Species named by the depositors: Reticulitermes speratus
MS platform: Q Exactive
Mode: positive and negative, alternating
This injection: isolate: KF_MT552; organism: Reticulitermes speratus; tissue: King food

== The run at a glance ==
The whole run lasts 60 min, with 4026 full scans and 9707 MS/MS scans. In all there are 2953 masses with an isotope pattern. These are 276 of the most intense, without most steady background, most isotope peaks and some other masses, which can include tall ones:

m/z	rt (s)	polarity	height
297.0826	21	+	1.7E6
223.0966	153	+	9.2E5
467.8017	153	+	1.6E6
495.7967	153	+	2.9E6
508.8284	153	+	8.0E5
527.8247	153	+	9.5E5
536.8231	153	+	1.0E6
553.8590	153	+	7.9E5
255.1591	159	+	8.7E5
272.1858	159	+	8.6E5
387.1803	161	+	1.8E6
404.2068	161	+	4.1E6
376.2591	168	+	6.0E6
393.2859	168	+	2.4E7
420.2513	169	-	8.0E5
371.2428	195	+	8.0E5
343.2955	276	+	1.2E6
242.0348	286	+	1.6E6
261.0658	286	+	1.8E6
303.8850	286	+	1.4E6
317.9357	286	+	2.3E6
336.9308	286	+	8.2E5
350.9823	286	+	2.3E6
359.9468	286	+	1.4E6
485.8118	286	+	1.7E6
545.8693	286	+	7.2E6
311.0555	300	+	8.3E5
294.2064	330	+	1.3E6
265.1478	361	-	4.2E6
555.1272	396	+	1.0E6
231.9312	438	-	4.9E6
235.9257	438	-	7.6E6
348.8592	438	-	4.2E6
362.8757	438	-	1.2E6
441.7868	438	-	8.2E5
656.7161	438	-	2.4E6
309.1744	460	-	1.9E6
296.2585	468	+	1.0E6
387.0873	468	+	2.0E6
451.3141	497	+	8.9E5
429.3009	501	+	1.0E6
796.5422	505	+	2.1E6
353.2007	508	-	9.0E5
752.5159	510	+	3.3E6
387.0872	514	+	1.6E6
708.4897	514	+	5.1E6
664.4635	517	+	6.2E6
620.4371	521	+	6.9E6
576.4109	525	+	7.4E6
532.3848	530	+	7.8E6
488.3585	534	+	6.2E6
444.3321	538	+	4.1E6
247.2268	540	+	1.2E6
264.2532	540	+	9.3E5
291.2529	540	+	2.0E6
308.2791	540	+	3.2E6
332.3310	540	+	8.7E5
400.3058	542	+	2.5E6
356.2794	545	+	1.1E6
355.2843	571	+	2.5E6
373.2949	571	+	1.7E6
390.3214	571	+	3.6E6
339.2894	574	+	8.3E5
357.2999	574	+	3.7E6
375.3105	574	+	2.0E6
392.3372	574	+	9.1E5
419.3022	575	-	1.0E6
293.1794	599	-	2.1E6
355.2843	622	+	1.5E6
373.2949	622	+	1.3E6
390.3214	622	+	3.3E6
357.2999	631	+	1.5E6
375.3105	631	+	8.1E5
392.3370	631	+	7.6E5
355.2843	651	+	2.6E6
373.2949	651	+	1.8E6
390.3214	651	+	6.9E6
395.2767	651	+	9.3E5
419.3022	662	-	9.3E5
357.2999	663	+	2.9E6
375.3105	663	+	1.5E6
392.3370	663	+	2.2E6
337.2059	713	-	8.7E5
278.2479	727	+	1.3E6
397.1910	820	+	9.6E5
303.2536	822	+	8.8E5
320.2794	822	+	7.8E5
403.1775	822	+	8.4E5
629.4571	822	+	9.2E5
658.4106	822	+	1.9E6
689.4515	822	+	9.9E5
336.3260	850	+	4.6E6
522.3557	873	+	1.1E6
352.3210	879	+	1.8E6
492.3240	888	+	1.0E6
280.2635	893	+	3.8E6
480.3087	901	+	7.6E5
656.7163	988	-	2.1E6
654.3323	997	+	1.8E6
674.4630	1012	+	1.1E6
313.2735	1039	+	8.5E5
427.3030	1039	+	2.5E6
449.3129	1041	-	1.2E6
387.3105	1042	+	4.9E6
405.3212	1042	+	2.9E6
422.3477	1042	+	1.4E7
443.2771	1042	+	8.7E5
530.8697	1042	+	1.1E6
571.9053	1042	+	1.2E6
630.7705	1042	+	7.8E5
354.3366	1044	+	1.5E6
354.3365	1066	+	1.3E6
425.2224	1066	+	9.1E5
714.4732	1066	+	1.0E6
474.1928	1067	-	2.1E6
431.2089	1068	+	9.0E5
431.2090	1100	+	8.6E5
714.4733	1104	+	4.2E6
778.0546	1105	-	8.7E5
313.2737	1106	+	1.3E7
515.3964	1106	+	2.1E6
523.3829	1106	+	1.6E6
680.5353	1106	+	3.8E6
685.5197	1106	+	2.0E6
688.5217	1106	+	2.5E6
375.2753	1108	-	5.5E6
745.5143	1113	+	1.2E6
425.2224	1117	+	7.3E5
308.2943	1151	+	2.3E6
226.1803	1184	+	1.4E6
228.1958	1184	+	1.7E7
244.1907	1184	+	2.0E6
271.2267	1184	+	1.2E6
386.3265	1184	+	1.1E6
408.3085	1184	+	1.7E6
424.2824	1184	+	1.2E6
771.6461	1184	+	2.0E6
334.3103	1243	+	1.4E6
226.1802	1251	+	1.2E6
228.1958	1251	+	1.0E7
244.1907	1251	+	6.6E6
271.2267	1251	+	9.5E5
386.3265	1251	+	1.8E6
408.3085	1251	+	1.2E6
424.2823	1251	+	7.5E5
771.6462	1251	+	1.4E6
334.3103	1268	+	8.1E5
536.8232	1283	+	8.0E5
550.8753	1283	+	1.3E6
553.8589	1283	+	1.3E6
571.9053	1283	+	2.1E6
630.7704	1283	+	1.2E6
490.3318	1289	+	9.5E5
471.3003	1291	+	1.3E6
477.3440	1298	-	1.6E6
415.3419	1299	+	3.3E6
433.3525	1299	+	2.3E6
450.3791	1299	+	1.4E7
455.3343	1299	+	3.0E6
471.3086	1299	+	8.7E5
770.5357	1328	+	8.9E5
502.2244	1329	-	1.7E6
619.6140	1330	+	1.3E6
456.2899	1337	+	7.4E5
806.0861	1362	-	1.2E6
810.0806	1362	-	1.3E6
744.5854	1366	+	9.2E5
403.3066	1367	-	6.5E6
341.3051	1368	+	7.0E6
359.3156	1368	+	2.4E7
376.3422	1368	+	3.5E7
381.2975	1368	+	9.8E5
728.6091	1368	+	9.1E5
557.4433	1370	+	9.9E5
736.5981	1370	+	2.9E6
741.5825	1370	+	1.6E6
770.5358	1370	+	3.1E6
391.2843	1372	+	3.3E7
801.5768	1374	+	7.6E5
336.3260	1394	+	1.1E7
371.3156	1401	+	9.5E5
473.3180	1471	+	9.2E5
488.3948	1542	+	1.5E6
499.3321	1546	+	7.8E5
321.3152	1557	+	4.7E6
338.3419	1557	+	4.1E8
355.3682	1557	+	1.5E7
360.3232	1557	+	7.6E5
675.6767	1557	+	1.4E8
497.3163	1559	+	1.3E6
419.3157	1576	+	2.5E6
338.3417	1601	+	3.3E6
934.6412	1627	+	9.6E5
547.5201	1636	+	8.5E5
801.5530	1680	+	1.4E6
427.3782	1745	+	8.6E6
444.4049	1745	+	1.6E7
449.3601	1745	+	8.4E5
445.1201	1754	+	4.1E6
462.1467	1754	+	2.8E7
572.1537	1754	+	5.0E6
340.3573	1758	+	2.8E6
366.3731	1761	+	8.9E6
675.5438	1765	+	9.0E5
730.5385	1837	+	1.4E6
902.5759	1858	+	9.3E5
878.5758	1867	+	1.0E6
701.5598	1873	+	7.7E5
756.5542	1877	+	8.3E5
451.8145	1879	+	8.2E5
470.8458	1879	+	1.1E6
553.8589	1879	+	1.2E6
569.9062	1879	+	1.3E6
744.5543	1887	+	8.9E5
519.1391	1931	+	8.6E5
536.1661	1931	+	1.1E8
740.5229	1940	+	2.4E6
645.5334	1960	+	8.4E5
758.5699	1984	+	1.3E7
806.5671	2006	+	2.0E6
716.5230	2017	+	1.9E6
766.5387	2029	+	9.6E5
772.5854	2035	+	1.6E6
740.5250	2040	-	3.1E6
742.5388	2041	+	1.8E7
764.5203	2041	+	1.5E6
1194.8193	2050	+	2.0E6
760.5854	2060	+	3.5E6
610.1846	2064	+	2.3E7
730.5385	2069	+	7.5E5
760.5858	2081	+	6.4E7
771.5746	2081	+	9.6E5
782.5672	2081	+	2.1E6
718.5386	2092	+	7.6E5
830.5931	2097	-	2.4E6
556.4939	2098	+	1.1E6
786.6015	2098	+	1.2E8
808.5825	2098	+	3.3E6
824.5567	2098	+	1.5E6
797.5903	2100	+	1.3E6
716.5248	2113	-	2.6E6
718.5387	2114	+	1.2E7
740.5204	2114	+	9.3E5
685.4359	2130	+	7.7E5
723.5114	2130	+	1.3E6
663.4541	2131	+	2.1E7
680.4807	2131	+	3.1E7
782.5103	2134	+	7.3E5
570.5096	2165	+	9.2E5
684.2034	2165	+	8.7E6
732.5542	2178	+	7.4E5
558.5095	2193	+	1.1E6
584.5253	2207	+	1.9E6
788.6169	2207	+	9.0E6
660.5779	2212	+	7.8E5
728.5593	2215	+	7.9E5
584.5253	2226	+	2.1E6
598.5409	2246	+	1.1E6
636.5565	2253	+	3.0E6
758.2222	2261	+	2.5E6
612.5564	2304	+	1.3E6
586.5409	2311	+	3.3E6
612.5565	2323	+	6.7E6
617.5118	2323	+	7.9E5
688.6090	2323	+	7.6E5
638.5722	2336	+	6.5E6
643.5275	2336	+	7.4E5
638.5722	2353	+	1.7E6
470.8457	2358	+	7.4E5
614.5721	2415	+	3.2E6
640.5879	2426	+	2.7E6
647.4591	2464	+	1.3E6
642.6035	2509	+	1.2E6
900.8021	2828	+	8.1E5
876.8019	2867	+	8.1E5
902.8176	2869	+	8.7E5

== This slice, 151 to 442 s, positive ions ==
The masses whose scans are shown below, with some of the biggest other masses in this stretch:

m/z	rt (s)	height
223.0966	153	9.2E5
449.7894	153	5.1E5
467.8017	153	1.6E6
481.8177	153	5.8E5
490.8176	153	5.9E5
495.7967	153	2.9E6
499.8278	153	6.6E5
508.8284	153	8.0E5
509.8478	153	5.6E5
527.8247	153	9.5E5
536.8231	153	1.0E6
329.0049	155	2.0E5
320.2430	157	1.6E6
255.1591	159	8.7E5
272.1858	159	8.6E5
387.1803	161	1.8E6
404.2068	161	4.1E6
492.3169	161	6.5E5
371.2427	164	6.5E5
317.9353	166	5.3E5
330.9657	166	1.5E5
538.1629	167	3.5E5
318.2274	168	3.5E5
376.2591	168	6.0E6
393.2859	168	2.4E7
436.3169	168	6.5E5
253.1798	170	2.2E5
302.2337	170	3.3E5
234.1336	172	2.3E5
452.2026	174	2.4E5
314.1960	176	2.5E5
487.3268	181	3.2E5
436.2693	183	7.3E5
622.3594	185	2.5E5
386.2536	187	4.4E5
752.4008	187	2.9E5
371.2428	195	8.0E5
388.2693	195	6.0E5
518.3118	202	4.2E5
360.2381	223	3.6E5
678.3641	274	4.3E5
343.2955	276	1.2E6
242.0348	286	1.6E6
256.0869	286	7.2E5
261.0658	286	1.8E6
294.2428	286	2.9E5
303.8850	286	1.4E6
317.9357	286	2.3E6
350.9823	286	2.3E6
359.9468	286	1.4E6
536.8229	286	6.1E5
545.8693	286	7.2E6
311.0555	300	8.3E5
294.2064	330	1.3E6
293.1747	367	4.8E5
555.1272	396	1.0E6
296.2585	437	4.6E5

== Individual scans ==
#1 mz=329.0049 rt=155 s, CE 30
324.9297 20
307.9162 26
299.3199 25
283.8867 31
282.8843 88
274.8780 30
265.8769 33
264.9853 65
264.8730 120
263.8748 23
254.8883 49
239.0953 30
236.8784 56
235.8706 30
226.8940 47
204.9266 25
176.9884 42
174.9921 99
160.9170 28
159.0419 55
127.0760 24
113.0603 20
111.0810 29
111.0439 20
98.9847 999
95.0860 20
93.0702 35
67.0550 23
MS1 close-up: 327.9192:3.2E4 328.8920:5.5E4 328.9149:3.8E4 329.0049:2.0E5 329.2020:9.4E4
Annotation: Reads as inorganic or metal-containing ion.

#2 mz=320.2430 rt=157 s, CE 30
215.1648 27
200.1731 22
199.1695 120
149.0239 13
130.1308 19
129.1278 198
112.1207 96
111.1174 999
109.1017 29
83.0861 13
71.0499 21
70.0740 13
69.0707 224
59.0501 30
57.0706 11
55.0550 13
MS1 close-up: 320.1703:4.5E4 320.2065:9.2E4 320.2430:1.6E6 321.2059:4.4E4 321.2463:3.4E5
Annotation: C16H34NO5+; most likely C16H30O5 as [M+NH4]+. No structure assigned.
Peak assignments: 69.0707 C5H9+; 111.1174 C8H15+; 129.1278 C8H17O+; 199.1695 C12H23O2+

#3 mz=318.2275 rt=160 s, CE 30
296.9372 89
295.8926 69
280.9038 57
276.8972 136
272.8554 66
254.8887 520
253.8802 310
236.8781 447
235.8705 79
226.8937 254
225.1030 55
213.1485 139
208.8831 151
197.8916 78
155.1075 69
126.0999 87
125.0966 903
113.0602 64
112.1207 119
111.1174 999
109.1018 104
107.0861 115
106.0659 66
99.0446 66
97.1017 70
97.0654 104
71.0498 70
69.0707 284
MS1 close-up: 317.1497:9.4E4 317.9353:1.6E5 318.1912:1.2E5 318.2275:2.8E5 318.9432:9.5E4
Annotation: C16H32NO5+; most likely C16H28O5 as [M+NH4]+. No structure assigned.
Peak assignments: 69.0707 C5H9+; 71.0498 C4H7O+; 97.0654 C6H9O+; 97.1017 C7H13+; 99.0446 C5H7O2+; 107.0861 C8H11+; 109.1018 C8H13+; 111.1174 C8H15+; 113.0602 C6H9O2+; 125.0966 C8H13O+; 155.1075 C9H15O2+; 213.1485 C12H21O3+

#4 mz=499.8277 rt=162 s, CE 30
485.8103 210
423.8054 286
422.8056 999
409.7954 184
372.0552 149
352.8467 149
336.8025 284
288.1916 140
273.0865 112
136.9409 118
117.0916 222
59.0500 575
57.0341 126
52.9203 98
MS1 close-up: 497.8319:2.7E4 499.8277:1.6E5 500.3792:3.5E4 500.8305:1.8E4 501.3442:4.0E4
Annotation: No confident formula. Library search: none.

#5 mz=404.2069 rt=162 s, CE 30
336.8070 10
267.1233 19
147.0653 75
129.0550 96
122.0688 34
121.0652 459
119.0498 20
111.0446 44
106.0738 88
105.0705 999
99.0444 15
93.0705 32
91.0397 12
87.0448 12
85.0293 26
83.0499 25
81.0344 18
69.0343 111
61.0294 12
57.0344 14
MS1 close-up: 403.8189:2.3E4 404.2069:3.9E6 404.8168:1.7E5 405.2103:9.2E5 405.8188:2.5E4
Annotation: C22H30NO6+; most likely C22H26O6 as [M+NH4]+. No structure assigned.
Candidates for C22H26O6 [M+NH4]+, with the chance of each: Cc1ccc(C2OC3COC(c4ccc(C)cc4)OC3C(C(O)CO)O2)cc1, p=0.47; Cc1ccc(C2OCC(C(O)C(O)C3COC(c4ccc(C)cc4)O3)O2)cc1, p=0.09; Cc1ccccc1C1OC2COC(c3ccccc3C)OC2C(C(O)CO)O1, p=0.04; Cc1ccc(C2OCC(C3OC(c4ccc(C)cc4)OC3C(O)CO)O2)cc1, p=0.03; not listed, p=0.37
Peak assignments: 69.0343 C4H5O+; 105.0705 C8H9+; 111.0446 C6H7O2+; 121.0652 C8H9O+; 129.0550 C6H9O3+; 147.0653 C6H11O4+

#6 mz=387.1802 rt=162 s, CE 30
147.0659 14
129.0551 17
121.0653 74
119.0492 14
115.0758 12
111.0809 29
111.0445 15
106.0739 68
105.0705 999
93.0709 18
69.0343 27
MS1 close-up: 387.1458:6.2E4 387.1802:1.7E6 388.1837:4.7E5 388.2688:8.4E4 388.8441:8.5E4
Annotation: Elutes with scan 5, and together they fit one molecule, C22H26O6, as [M+NH4]+ there and [M+H]+ here. [M+H]+ of C22H26O6; best candidate, uncertain: Cc1ccc(C2OC3COC(c4ccc(C)cc4)OC3C(C(O)CO)O2)cc1.
Candidates for C22H26O6 [M+H]+, with the chance of each: Cc1ccc(C2OC3COC(c4ccc(C)cc4)OC3C(C(O)CO)O2)cc1, p=0.51; Cc1ccc(C2OCC(C3OC(c4ccc(C)cc4)OC3C(O)CO)O2)cc1, p=0.05; Cc1ccc(C2OCC(C(O)C(O)C3COC(c4ccc(C)cc4)O3)O2)cc1, p=0.04; not listed, p=0.40
Peak assignments: 105.0705 C8H9+; 121.0653 C8H9O+

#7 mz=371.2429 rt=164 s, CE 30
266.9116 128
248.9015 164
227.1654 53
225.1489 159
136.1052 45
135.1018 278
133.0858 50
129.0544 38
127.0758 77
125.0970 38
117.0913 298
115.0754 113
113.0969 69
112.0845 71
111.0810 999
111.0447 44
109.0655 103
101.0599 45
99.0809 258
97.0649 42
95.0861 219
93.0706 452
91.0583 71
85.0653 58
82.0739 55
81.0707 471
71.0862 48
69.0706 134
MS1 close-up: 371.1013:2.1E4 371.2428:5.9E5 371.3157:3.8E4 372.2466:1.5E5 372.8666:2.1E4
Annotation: C20H35O6+; most likely C20H34O6 as [M+H]+. No structure assigned.
Peak assignments: 69.0706 C5H9+; 71.0862 C5H11+; 81.0707 C6H9+; 85.0653 C5H9O+; 93.0706 C7H9+; 95.0861 C7H11+; 97.0649 C6H9O+; 99.0809 C6H11O+; 101.0599 C5H9O2+; 109.0655 C7H9O+; 111.0447 C6H7O2+; 111.0810 C7H11O+; 113.0969 C7H13O+; 115.0754 C6H11O2+; 117.0913 C6H13O2+; 127.0758 C7H11O2+; 133.0858 C6H13O3+; 135.1018 C6H15O3+; 225.1489 C13H21O3+; 227.1654 C13H23O3+

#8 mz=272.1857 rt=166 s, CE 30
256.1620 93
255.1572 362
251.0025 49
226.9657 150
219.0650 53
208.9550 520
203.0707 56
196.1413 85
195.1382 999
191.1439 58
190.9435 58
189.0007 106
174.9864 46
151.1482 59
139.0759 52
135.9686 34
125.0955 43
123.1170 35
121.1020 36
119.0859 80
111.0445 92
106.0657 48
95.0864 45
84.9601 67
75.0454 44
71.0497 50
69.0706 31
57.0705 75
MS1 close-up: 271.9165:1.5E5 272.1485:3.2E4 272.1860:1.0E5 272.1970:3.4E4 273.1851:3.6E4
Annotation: Tentative composition C14H26NO4+. The spectrum may be mixed.

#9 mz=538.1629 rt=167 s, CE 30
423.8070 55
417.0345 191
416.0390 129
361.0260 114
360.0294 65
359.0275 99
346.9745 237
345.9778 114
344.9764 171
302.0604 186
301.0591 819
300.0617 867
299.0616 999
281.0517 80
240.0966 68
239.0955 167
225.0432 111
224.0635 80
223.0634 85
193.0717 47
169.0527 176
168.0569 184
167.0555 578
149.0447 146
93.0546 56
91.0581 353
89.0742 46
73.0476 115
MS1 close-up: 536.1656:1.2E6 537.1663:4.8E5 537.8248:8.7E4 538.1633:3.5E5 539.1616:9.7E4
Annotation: No confident formula. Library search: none.

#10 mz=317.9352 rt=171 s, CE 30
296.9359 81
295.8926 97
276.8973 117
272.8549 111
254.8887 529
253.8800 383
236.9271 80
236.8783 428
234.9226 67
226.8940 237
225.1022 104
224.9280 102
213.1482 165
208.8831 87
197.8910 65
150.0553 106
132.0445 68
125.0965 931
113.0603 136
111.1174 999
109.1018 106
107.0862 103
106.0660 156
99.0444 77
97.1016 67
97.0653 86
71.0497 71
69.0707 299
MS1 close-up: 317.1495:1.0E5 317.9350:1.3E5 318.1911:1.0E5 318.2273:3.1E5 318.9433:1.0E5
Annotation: No confident formula. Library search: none. The spectrum may be mixed.

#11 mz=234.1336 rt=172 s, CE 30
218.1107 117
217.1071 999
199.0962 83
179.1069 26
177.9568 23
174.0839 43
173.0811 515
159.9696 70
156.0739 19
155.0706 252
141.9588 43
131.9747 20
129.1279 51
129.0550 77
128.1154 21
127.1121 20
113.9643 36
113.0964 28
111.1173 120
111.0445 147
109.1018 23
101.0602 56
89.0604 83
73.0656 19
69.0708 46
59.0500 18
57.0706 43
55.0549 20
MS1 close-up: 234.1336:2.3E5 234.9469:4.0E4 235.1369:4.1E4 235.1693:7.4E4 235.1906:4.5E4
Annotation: The ion is C10H20NO5+.
Peak assignments: 57.0706 C4H9+; 69.0708 C5H9+; 89.0604 C4H9O2+; 101.0602 C5H9O2+; 111.0445 C6H7O2+; 111.1173 C8H15+; 129.0550 C6H9O3+; 129.1279 C8H17O+; 155.0706 C8H11O3+; 173.0811 C8H13O4+ (C2H7NO lost); 199.0962 C10H15O4+ (H2O + NH3 lost); 217.1071 C10H17O5+ (NH3 lost)

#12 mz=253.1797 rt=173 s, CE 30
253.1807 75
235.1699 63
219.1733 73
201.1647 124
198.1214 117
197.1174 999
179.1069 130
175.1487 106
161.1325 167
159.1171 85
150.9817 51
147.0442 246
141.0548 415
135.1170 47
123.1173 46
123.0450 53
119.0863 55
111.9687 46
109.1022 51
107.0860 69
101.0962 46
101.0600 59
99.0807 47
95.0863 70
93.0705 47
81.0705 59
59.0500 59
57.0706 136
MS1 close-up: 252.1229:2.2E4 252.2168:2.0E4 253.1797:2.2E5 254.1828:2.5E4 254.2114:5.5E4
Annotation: The ion is C15H25O3+.
Peak assignments: 57.0706 C4H9+; 59.0500 C3H7O+; 81.0705 C6H9+; 93.0705 C7H9+; 95.0863 C7H11+; 99.0807 C6H11O+; 101.0600 C5H9O2+; 101.0962 C6H13O+; 107.0860 C8H11+; 109.1022 C8H13+; 119.0863 C9H11+; 123.0450 C7H7O2+; 123.1173 C9H15+; 135.1170 C10H15+; 141.0548 C7H9O3+; 159.1171 C12H15+; 161.1325 C12H17+ (C3H8O3 lost); 175.1487 C13H19+ (C2H6O3 lost); 179.1069 C11H15O2+ (C4H10O lost); 197.1174 C11H17O3+ (C4H8 lost); 235.1699 C15H23O2+ (H2O lost); 253.1807 precursor

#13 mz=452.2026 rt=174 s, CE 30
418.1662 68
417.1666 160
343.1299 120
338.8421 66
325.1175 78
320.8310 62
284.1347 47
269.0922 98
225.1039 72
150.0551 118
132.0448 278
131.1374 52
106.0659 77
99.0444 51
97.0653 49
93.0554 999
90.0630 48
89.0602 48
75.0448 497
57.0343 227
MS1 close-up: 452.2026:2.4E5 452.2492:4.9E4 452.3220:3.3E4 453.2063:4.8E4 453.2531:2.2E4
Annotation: C21H30N3O8+; most likely C21H26N2O8 as [M+NH4]+. No structure assigned.
Candidates for C21H26N2O8 [M+NH4]+, with the chance of each: O=C(Nc1ccc(Cc2ccc(NC(=O)OCC(O)CO)cc2)cc1)OCC(O)CO (in silico), p=0.21; O=C(Nc1ccc(Cc2ccc(NC(=O)OC(CO)CO)cc2)cc1)OC(CO)CO, p=0.06; not listed, p=0.73
Peak assignments: 57.0343 C3H5O+; 75.0448 C3H7O2+; 89.0602 C4H9O2+; 93.0554 C3H9O3+; 97.0653 C6H9O+; 99.0444 C5H7O2+; 106.0659 C7H8N+; 132.0448 C8H6NO+; 150.0551 C8H8NO2+; 284.1347 C10H22NO8+; 343.1299 C18H19N2O5+; 417.1666 C21H25N2O7+ (H2O + NH3 lost)

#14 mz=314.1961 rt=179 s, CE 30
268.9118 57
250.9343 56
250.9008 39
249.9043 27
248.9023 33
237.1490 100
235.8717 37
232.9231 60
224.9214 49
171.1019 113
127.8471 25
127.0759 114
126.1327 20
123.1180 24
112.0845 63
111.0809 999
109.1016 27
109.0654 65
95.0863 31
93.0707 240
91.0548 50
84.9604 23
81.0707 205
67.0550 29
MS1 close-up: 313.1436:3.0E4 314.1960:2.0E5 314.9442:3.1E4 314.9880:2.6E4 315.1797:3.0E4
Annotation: C16H28NO5+; most likely C16H24O5 as [M+NH4]+. No structure assigned.
Peak assignments: 81.0707 C6H9+; 91.0548 C7H7+; 93.0707 C7H9+; 109.0654 C7H9O+; 111.0809 C7H11O+; 127.0759 C7H11O2+; 171.1019 C9H15O3+; 237.1490 C14H21O3+ (C2H7NO2 lost)

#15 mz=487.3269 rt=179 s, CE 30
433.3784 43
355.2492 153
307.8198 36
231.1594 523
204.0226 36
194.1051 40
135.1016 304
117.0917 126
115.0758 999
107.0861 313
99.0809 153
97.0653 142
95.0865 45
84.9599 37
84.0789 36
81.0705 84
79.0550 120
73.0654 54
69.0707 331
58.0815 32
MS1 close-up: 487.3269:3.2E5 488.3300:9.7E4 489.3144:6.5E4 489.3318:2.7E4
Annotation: No confident formula. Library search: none.

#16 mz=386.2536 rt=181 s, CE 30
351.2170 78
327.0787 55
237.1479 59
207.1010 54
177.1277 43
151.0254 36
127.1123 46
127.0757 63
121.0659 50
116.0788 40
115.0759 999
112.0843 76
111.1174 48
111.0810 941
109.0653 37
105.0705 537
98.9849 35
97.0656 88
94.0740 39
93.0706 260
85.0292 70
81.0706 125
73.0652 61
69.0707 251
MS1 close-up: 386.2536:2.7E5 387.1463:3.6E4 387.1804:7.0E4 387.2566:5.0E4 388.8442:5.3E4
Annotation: Tentative composition C20H36NO6+.
Peak assignments: 69.0707 C5H9+; 73.0652 C4H9O+; 81.0706 C6H9+; 85.0292 C4H5O2+; 93.0706 C7H9+; 97.0656 C6H9O+; 105.0705 C8H9+; 111.0810 C7H11O+; 111.1174 C8H15+; 115.0759 C6H11O2+; 121.0659 C8H9O+; 127.0757 C7H11O2+; 127.1123 C8H15O+; 177.1277 C12H17O+; 351.2170 C20H31O5+ (H2O + NH3 lost)

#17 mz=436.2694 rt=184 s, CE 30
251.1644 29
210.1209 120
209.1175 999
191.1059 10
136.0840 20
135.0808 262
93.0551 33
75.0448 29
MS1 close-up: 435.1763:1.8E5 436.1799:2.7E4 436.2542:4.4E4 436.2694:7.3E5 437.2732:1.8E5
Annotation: The ion is C24H38NO6+. Likely class: Benzene and substituted derivatives.
Peak assignments: 135.0808 C9H11O+; 209.1175 C12H17O3+

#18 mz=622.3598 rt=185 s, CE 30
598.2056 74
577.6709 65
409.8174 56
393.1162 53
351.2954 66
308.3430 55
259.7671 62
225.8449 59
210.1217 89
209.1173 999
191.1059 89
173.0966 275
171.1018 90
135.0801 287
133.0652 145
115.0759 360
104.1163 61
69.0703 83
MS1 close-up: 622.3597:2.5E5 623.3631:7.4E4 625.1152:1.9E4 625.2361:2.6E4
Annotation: No confident formula. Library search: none.

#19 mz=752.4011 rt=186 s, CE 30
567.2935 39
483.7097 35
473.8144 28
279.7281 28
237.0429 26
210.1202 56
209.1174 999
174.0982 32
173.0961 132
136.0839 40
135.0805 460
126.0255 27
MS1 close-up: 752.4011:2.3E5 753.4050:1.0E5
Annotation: C42H58NO11+; most likely C42H54O11 as [M+NH4]+. No structure assigned.
Candidates for C42H54O11 [M+NH4]+, with the chance of each: CC(C)(c1ccc(OCC(O)CO)cc1)c1ccc(OCC(O)COCC(O)COc2ccc(C(C)(C)c3ccc(OCC(O)CO)cc3)cc2)cc1 (in silico), p=0.15; CC(C)(c1ccc(OCC(O)CO)cc1)c1ccc(OCC(O)COC(CO)COc2ccc(C(C)(C)c3ccc(OCC(O)CO)cc3)cc2)cc1, p=0.07; not listed, p=0.78
Peak assignments: 135.0805 C9H11O+; 173.0961 C12H13O+; 209.1174 C12H17O3+

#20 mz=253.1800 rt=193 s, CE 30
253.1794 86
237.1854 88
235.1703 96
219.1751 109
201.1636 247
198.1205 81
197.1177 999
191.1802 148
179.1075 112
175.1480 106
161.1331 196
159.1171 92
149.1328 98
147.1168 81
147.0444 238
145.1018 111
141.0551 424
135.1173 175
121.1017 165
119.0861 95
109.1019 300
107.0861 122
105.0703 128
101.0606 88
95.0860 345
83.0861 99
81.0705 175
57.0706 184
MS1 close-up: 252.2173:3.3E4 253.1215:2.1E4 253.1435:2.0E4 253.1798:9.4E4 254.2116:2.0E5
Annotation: The ion is C15H25O3+.
Peak assignments: 57.0706 C4H9+; 81.0705 C6H9+; 83.0861 C6H11+; 95.0860 C7H11+; 101.0606 C5H9O2+; 105.0703 C8H9+; 107.0861 C8H11+; 109.1019 C8H13+; 119.0861 C9H11+; 121.1017 C9H13+; 135.1173 C10H15+; 141.0551 C7H9O3+; 147.1168 C11H15+; 149.1328 C11H17+; 159.1171 C12H15+; 161.1331 C12H17+ (C3H8O3 lost); 175.1480 C13H19+ (C2H6O3 lost); 179.1075 C11H15O2+ (C4H10O lost); 191.1802 C14H23+ (CH2O3 lost); 197.1177 C11H17O3+ (C4H8 lost); 235.1703 C15H23O2+ (H2O lost); 253.1794 precursor

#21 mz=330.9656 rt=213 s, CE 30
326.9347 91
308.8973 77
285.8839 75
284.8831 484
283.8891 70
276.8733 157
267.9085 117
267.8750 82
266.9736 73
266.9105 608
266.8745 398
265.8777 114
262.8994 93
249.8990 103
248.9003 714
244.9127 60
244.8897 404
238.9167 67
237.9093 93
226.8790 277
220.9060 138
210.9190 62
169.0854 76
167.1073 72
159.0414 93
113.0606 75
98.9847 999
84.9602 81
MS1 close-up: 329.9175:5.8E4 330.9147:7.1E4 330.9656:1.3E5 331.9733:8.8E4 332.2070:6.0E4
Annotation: Reads as inorganic or metal-containing ion. The spectrum may be mixed.

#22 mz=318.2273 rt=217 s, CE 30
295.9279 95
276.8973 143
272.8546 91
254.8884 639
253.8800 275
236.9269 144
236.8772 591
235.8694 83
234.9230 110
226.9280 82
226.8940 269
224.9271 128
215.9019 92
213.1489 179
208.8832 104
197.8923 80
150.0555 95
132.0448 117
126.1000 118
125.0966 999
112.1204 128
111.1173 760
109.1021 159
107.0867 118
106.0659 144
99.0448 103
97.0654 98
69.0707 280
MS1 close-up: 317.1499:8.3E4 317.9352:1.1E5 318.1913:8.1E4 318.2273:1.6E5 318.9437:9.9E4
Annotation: C16H32NO5+; most likely C16H28O5 as [M+NH4]+. No structure assigned.
Peak assignments: 69.0707 C5H9+; 97.0654 C6H9O+; 99.0448 C5H7O2+; 107.0867 C8H11+; 109.1021 C8H13+; 111.1173 C8H15+; 125.0966 C8H13O+; 150.0555 C8H8NO2+; 213.1489 C12H21O3+

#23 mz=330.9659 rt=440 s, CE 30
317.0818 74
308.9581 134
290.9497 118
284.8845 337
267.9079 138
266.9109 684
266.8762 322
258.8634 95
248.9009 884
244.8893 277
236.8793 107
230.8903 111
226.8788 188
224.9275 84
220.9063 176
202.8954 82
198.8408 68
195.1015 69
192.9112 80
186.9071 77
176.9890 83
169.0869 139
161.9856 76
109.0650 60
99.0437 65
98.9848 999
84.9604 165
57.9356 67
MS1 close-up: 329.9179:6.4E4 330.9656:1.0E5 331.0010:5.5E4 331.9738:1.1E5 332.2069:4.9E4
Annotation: Reads as inorganic or metal-containing ion. The spectrum may be mixed.

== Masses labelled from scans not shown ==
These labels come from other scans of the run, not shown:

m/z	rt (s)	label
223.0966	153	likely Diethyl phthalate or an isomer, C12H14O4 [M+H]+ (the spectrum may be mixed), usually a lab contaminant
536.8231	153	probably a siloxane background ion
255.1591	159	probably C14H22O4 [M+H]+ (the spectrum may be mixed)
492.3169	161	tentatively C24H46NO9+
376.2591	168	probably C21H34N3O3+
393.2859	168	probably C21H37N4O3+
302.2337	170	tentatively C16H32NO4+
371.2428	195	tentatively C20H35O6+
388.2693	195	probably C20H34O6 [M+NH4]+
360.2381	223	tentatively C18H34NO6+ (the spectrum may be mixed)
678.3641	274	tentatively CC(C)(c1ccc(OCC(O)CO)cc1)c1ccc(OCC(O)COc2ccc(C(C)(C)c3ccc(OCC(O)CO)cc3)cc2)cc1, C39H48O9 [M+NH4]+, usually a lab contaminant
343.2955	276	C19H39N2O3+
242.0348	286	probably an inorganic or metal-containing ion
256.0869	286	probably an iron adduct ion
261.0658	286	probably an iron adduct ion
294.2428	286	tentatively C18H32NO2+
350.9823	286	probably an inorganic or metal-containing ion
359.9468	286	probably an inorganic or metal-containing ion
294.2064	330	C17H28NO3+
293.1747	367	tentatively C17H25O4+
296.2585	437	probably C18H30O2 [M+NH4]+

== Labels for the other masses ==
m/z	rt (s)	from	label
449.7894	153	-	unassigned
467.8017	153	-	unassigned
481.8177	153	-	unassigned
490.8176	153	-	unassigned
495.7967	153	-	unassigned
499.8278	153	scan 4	unassigned
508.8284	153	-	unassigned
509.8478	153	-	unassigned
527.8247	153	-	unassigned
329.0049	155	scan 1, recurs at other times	probably an inorganic or metal-containing ion (perhaps background, or a peak's tail)
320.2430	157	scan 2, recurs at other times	probably C16H30O5 [M+NH4]+ (perhaps background, or a peak's tail)
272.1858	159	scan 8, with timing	probably [M+NH4]+ of the molecule that gives 255.1591 (C14H22O4)
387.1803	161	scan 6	tentatively Cc1ccc(C2OC3COC(c4ccc(C)cc4)OC3C(C(O)CO)O2)cc1, C22H26O6 [M+H]+
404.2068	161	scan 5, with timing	probably [M+NH4]+ of the molecule that gives 387.1803 (C22H26O6)
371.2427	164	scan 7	probably C20H34O6 [M+H]+
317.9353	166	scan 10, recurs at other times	unassigned (perhaps background, or a peak's tail)
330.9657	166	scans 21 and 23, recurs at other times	probably an inorganic or metal-containing ion (perhaps background, or a peak's tail)
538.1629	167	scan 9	unassigned
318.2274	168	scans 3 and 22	probably C16H28O5 [M+NH4]+
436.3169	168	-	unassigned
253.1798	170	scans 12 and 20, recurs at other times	C15H25O3+ (perhaps background, or a peak's tail)
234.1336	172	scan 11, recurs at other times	C10H20NO5+ (perhaps background, or a peak's tail)
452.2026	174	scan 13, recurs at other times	probably C21H26N2O8 [M+NH4]+ (perhaps background, or a peak's tail)
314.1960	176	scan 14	probably C16H24O5 [M+NH4]+
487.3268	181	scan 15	unassigned
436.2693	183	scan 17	C24H38NO6+
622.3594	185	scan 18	unassigned
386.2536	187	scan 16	tentatively C20H36NO6+
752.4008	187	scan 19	probably C42H54O11 [M+NH4]+
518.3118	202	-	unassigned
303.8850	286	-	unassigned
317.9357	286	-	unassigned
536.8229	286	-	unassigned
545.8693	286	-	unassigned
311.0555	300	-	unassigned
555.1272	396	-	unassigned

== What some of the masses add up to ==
- At 159 s, 2 masses probably come from one molecule, C14H22O4: 255.1591 [M+H]+ and 272.1858 [M+NH4]+.
- At 161 s, 2 masses probably come from one molecule, tentatively Cc1ccc(C2OC3COC(c4ccc(C)cc4)OC3C(C(O)CO)O2)cc1 (C22H26O6): 387.1803 [M+H]+ and 404.2068 [M+NH4]+.